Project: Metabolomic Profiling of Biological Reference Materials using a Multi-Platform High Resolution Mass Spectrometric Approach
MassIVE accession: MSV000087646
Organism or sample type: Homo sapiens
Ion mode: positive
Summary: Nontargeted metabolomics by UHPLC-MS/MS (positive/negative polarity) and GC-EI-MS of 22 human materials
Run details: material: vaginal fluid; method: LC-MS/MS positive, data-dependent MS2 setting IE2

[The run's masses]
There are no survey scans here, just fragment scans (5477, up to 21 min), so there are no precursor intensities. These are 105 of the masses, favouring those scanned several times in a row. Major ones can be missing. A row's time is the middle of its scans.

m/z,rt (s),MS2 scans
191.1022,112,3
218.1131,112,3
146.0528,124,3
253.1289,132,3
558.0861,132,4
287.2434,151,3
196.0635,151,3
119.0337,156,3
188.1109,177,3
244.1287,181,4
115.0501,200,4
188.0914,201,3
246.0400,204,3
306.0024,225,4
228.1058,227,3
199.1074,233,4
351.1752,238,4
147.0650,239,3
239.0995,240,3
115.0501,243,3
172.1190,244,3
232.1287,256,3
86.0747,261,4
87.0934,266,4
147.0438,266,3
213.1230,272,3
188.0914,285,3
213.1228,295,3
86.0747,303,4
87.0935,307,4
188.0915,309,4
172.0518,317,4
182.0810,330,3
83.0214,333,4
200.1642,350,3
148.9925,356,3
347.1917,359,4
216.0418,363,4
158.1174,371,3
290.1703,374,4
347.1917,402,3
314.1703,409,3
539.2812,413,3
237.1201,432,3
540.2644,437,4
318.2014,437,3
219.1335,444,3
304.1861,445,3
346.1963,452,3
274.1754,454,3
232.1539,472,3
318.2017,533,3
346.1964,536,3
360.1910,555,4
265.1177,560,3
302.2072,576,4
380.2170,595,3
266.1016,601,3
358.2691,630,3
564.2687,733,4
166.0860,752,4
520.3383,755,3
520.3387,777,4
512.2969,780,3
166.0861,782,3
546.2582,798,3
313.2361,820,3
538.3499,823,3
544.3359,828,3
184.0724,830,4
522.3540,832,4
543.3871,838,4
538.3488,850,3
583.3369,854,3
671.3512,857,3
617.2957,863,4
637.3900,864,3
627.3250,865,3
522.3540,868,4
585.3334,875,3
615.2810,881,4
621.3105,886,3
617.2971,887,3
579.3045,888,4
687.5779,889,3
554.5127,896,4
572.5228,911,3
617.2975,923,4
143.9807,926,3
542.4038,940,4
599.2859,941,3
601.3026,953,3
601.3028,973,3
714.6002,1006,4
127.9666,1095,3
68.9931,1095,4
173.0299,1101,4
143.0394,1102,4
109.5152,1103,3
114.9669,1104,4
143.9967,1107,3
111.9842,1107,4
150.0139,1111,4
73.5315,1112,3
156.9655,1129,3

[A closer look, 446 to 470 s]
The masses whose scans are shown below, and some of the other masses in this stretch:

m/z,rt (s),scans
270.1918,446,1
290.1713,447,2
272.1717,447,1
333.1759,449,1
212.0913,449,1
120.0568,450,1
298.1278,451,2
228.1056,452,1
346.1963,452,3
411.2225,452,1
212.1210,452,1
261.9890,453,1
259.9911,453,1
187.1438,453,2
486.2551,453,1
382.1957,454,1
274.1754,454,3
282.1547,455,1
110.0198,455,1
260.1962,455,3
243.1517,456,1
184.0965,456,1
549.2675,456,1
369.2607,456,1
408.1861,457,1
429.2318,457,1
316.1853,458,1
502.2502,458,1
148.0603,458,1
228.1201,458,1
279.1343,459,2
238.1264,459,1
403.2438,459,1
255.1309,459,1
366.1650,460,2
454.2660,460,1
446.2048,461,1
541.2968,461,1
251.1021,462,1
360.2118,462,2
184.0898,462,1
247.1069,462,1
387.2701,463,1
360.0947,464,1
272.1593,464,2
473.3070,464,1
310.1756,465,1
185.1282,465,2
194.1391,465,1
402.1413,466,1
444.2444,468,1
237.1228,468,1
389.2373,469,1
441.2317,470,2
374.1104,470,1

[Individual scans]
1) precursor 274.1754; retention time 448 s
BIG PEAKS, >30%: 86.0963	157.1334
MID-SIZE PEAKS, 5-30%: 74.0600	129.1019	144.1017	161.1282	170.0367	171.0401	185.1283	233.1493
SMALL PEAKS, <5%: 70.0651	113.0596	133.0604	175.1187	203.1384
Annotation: Ion C12H24N3O4+, likely [M+H]+ of C12H23N3O4; structure open.
Peak assignments:
- m/z 233.1493 C10H21N2O4+
- m/z 203.1384 C9H19N2O3+
- m/z 185.1283 C9H17N2O2+
- m/z 161.1282 C7H17N2O2+
- m/z 157.1334 C8H17N2O+
- m/z 144.1017 C7H14NO2+
- m/z 129.1019 C6H13N2O+
- m/z 86.0963 C5H12N+
- m/z 74.0600 C3H8NO+
- m/z 70.0651 C4H8N+
Possible structures for C12H23N3O4 [M+H]+ (probability):
- 0.13 Ile-Ala-Ala, CCC(C)C(N)C(=O)NC(C)C(=O)NC(C)C(=O)O
- 0.07 Leu-Ala-Ala, CC(C)CC(N)C(=O)NC(C)C(=O)NC(C)C(=O)O
- 0.05 Ala-Ile-Ala, CCC(C)C(NC(=O)C(C)N)C(=O)NC(C)C(=O)O
- 0.03 Ala-Leu-Ala, CC(C)CC(NC(=O)C(C)N)C(=O)NC(C)C(=O)O
- 0.72 not listed

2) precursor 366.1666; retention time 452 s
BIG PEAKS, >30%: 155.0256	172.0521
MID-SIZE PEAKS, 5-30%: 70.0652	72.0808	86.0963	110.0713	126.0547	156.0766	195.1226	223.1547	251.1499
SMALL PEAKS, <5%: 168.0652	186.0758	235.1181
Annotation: Fragments with one fitting formula: 156.0766 C6H10N3O2+, 126.0547 C6H8NO2+, 110.0713 C5H8N3+, 86.0963 C5H12N+, 72.0808 C4H10N+, 70.0652 C4H8N+.

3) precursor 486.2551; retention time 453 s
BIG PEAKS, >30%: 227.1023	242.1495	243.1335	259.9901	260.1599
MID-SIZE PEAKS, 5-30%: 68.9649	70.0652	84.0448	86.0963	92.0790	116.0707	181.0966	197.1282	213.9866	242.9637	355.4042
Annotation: Best ion formula, uncertain: C21H36N5O8+.
Peak assignments:
- m/z 260.1599 C11H22N3O4+
- m/z 243.1335 C11H19N2O4+
- m/z 242.1495 C11H20N3O3+
- m/z 227.1023 C10H15N2O4+
- m/z 197.1282 C10H17N2O2+
- m/z 181.0966 C9H13N2O2+
- m/z 116.0707 C5H10NO2+
- m/z 86.0963 C5H12N+
- m/z 84.0448 C4H6NO+
- m/z 70.0652 C4H8N+

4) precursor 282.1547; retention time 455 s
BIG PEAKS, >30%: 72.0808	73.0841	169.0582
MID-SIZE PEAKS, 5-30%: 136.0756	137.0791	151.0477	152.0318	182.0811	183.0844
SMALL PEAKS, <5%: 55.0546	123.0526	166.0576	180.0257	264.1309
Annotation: Fragments with one fitting formula: 72.0808 C4H10N+.

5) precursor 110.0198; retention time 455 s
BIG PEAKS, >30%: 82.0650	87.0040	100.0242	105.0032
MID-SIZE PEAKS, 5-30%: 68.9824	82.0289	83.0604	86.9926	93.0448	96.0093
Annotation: Likely inorganic or metal-containing ion. A better scan would help confirm this.

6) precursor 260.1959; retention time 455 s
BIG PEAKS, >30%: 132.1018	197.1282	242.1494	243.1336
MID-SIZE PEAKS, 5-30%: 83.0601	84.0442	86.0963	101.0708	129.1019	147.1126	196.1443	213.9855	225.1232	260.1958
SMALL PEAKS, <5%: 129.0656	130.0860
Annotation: Ion C12H26N3O3+, likely [M+H]+ of C12H25N3O3; structure open. Some main peaks are unassigned, so the spectrum may be mixed.

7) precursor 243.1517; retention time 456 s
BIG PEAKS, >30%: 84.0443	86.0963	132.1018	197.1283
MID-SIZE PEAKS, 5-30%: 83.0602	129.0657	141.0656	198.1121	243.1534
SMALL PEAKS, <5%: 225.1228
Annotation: Fragments with one fitting formula: 86.0963 C5H12N+, 84.0443 C4H6NO+, 83.0602 C4H7N2+.

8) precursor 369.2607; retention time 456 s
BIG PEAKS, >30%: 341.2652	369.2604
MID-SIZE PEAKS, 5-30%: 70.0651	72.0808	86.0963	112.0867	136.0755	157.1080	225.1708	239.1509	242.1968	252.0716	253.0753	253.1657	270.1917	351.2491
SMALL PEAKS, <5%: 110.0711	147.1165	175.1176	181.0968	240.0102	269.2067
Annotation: Formula candidates: C17H33N6O3+, score 0.45. Losses from the precursor: CO to 341.2652. Fragments with one fitting formula: 157.1080 C6H13N4O+, 136.0755 C8H10NO+, 112.0867 C5H10N3+, 86.0963 C5H12N+, 72.0808 C4H10N+, 70.0651 C4H8N+.

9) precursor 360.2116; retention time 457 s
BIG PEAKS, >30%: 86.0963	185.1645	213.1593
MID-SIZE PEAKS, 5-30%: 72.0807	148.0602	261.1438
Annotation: Ion C16H30N3O6+, likely [M+H]+ of C16H29N3O6; structure open. Likely class: Polypeptides.
Peak assignments:
- m/z 261.1438 C11H21N2O5+
- m/z 213.1593 C11H21N2O2+
- m/z 185.1645 C10H21N2O+
- m/z 148.0602 C5H10NO4+
- m/z 86.0963 C5H12N+
- m/z 72.0807 C4H10N+
Possible structures for C16H29N3O6 [M+H]+ (probability):
- 0.18 Leu-Val-Glu, CC(C)CC(N)C(=O)NC(C(=O)NC(CCC(=O)O)C(=O)O)C(C)C
- 0.09 Ile-Val-Glu, CCC(C)C(N)C(=O)NC(C(=O)NC(CCC(=O)O)C(=O)O)C(C)C
- 0.04 Val-Leu-Glu, CC(C)CC(NC(=O)C(N)C(C)C)C(=O)NC(CCC(=O)O)C(=O)O
- 0.69 not listed

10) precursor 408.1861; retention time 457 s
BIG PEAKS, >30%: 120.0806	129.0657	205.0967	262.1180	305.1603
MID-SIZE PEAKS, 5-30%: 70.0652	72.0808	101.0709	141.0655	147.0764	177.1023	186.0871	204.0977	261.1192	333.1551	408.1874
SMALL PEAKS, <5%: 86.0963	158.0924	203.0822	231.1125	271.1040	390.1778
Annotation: Tentatively CC(NC(=O)CNC(=O)CNC(=O)C(N)Cc1ccccc1)C(=O)NCC(=O)O or a related isomer (C18H25N5O6, [M+H]+). Likely class: Polypeptides.
Peak assignments:
- m/z 408.1874 precursor
- m/z 333.1551 C16H21N4O4+
- m/z 305.1603 C15H21N4O3+
- m/z 262.1180 C13H16N3O3+
- m/z 261.1192 C9H17N4O5+
- m/z 205.0967 C11H13N2O2+
- m/z 204.0977 C7H14N3O4+
- m/z 186.0871 C7H12N3O3+
- m/z 177.1023 C10H13N2O+
- m/z 147.0764 C5H11N2O3+
- m/z 141.0655 C6H9N2O2+
- m/z 129.0657 C5H9N2O2+
- m/z 120.0806 C8H10N+
- m/z 101.0709 C4H9N2O+
- m/z 72.0808 C4H10N+
- m/z 70.0652 C4H8N+

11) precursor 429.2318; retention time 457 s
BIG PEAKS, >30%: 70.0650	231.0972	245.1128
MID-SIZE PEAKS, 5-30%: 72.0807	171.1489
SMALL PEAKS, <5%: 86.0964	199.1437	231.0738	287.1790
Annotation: Fragments with one fitting formula: 171.1489 C9H19N2O+, 72.0807 C4H10N+, 70.0650 C4H8N+.

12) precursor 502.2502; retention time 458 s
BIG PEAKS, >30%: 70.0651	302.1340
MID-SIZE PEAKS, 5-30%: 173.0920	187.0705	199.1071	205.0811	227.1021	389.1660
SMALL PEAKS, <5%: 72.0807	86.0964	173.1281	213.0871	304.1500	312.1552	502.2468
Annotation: Best ion formula, uncertain: C21H36N5O9+.
Peak assignments:
- m/z 502.2468 precursor
- m/z 389.1660 C15H25N4O8+
- m/z 304.1500 C12H22N3O6+
- m/z 302.1340 C12H20N3O6+
- m/z 227.1021 C10H15N2O4+
- m/z 205.0811 C7H13N2O5+
- m/z 199.1071 C9H15N2O3+
- m/z 187.0705 C7H11N2O4+
- m/z 173.0920 C7H13N2O3+
- m/z 86.0964 C5H12N+
- m/z 70.0651 C4H8N+

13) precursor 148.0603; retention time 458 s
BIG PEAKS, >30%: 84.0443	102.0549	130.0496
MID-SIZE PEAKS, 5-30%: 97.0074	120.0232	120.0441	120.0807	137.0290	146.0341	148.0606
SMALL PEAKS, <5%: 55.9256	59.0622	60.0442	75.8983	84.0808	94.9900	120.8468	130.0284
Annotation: Likely glutamic acid, NC(CCC(=O)O)C(=O)O (C5H9NO4, [M+H]+). Likely class: Carboxylic acids and derivatives. A better scan would help confirm this.
Peak assignments:
- m/z 148.0606 precursor
- m/z 130.0496 C5H8NO3+
- m/z 102.0549 C4H8NO2+
- m/z 84.0443 C4H6NO+
Possible structures for C5H9NO4 [M+H]+ (probability):
- 0.87 glutamic acid, NC(CCC(=O)O)C(=O)O
- 0.13 not listed

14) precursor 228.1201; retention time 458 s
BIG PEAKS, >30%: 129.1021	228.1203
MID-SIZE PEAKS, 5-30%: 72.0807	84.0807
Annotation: Composition C9H19NNaO4+; not identified further. Another ion of the same compound would help confirm this.

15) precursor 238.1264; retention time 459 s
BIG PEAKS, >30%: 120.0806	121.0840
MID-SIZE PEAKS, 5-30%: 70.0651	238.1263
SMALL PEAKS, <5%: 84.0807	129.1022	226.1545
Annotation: Composition C12H17N2O3+; not identified further. The selected precursor is its M+1 isotope peak.

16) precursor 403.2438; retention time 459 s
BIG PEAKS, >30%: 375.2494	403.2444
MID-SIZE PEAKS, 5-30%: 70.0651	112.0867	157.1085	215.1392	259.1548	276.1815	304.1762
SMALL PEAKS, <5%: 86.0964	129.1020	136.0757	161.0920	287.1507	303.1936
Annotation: Ion C20H31N6O3+, likely [M+H]+ of C20H30N6O3; structure open. Likely class: Carboxylic acids and derivatives.
Peak assignments:
- m/z 403.2444 precursor
- m/z 375.2494 C19H31N6O2+
- m/z 304.1762 C15H22N5O2+
- m/z 276.1815 C14H22N5O+
- m/z 259.1548 C14H19N4O+
- m/z 215.1392 C10H19N2O3+
- m/z 157.1085 C6H13N4O+
- m/z 136.0757 C8H10NO+
- m/z 112.0867 C5H10N3+
- m/z 86.0964 C5H12N+
- m/z 70.0651 C4H8N+

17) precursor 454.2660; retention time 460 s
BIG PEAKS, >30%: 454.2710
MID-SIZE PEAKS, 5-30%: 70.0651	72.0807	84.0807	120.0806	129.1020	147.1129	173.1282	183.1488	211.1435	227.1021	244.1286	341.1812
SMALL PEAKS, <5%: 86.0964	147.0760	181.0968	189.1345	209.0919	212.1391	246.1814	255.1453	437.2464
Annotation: Formula candidates: C21H36N5O6+, score 0.19. Fragments with one fitting formula: 173.1282 C8H17N2O2+, 147.1129 C6H15N2O2+, 147.0760 C5H11N2O3+, 129.1020 C6H13N2O+, 120.0806 C8H10N+, 86.0964 C5H12N+, 84.0807 C5H10N+, 72.0807 C4H10N+, 70.0651 C4H8N+.

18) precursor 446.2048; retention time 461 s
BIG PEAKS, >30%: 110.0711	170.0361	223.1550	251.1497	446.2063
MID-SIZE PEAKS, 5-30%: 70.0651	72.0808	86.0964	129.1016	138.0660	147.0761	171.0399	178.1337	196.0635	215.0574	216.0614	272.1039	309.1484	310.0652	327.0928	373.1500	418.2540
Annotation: Fragments with one fitting formula: 171.0399 C6H7N2O4+, 147.0761 C5H11N2O3+, 138.0660 C6H8N3O+, 110.0711 C5H8N3+, 86.0964 C5H12N+, 72.0808 C4H10N+, 70.0651 C4H8N+.

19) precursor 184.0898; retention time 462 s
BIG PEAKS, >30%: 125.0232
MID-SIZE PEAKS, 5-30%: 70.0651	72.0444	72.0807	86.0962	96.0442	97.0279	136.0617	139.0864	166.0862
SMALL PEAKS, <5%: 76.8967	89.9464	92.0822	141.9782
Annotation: Fragments with one fitting formula: 72.0807 C4H10N+, 70.0651 C4H8N+.

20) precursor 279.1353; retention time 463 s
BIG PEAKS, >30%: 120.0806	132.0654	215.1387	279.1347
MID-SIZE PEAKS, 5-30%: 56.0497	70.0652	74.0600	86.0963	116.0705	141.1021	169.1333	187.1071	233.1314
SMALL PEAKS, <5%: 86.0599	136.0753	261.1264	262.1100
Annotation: Fragments with one fitting formula: 169.1333 C9H17N2O+, 141.1021 C7H13N2O+, 132.0654 C5H10NO3+, 120.0806 C8H10N+, 116.0705 C5H10NO2+, 86.0963 C5H12N+, 74.0600 C3H8NO+, 70.0652 C4H8N+, 56.0497 C3H6N+.

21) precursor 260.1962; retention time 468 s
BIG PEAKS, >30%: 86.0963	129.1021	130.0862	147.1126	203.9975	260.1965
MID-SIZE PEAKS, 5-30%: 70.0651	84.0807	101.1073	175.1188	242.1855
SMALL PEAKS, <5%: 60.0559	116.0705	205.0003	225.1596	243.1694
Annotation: Composition C12H26N3O3+; not identified further.
Peak assignments:
- m/z 260.1965 precursor
- m/z 243.1694 C12H23N2O3+
- m/z 242.1855 C12H24N3O2+
- m/z 147.1126 C6H15N2O2+
- m/z 130.0862 C6H12NO2+
- m/z 129.1021 C6H13N2O+
- m/z 101.1073 C5H13N2+
- m/z 86.0963 C5H12N+
- m/z 84.0807 C5H10N+
- m/z 70.0651 C4H8N+

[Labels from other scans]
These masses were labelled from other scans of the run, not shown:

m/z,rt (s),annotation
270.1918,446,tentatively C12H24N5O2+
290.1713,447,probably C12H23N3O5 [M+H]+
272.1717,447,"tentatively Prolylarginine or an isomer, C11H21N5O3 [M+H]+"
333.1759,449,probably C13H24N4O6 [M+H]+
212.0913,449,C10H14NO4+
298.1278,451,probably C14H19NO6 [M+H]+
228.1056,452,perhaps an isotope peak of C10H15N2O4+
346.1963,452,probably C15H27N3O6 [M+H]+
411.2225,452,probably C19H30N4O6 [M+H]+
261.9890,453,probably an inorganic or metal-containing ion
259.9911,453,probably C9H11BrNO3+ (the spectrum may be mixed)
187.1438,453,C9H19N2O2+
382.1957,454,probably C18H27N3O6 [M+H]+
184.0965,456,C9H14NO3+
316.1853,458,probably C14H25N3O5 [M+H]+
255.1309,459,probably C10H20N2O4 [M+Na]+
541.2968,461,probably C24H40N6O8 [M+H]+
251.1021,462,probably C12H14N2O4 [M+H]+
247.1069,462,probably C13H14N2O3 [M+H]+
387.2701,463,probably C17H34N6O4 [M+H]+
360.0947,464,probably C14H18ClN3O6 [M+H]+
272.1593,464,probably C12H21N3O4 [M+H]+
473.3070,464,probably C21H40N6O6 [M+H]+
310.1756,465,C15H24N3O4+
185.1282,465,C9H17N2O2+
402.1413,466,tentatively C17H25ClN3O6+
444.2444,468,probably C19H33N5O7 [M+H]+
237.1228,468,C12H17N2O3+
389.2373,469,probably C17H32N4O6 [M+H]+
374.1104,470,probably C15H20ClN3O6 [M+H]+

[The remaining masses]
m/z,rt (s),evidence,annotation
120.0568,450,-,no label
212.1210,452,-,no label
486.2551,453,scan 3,tentatively C21H36N5O8+
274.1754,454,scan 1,probably C12H23N3O4 [M+H]+
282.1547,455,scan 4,no label
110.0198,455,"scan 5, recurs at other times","probably an inorganic or metal-containing ion (perhaps background, or a peak's tail)"
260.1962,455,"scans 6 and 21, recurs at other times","probably C12H25N3O3 [M+H]+ (the spectrum may be mixed) (perhaps background, or a peak's tail)"
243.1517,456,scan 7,no label
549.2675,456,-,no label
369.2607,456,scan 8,no label
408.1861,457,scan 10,"tentatively CC(NC(=O)CNC(=O)CNC(=O)C(N)Cc1ccccc1)C(=O)NCC(=O)O or an isomer, C18H25N5O6 [M+H]+"
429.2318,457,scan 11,no label
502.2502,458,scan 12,tentatively C21H36N5O9+
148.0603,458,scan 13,"likely glutamic acid, C5H9NO4 [M+H]+"
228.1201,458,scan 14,probably C9H19NNaO4+
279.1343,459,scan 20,no label
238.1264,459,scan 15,perhaps an isotope peak of C12H17N2O3+
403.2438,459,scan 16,probably C20H30N6O3 [M+H]+
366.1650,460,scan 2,no label
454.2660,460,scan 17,no label
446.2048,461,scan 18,no label
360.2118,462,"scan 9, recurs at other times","probably C16H29N3O6 [M+H]+ (perhaps background, or a peak's tail)"
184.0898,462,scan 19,no label
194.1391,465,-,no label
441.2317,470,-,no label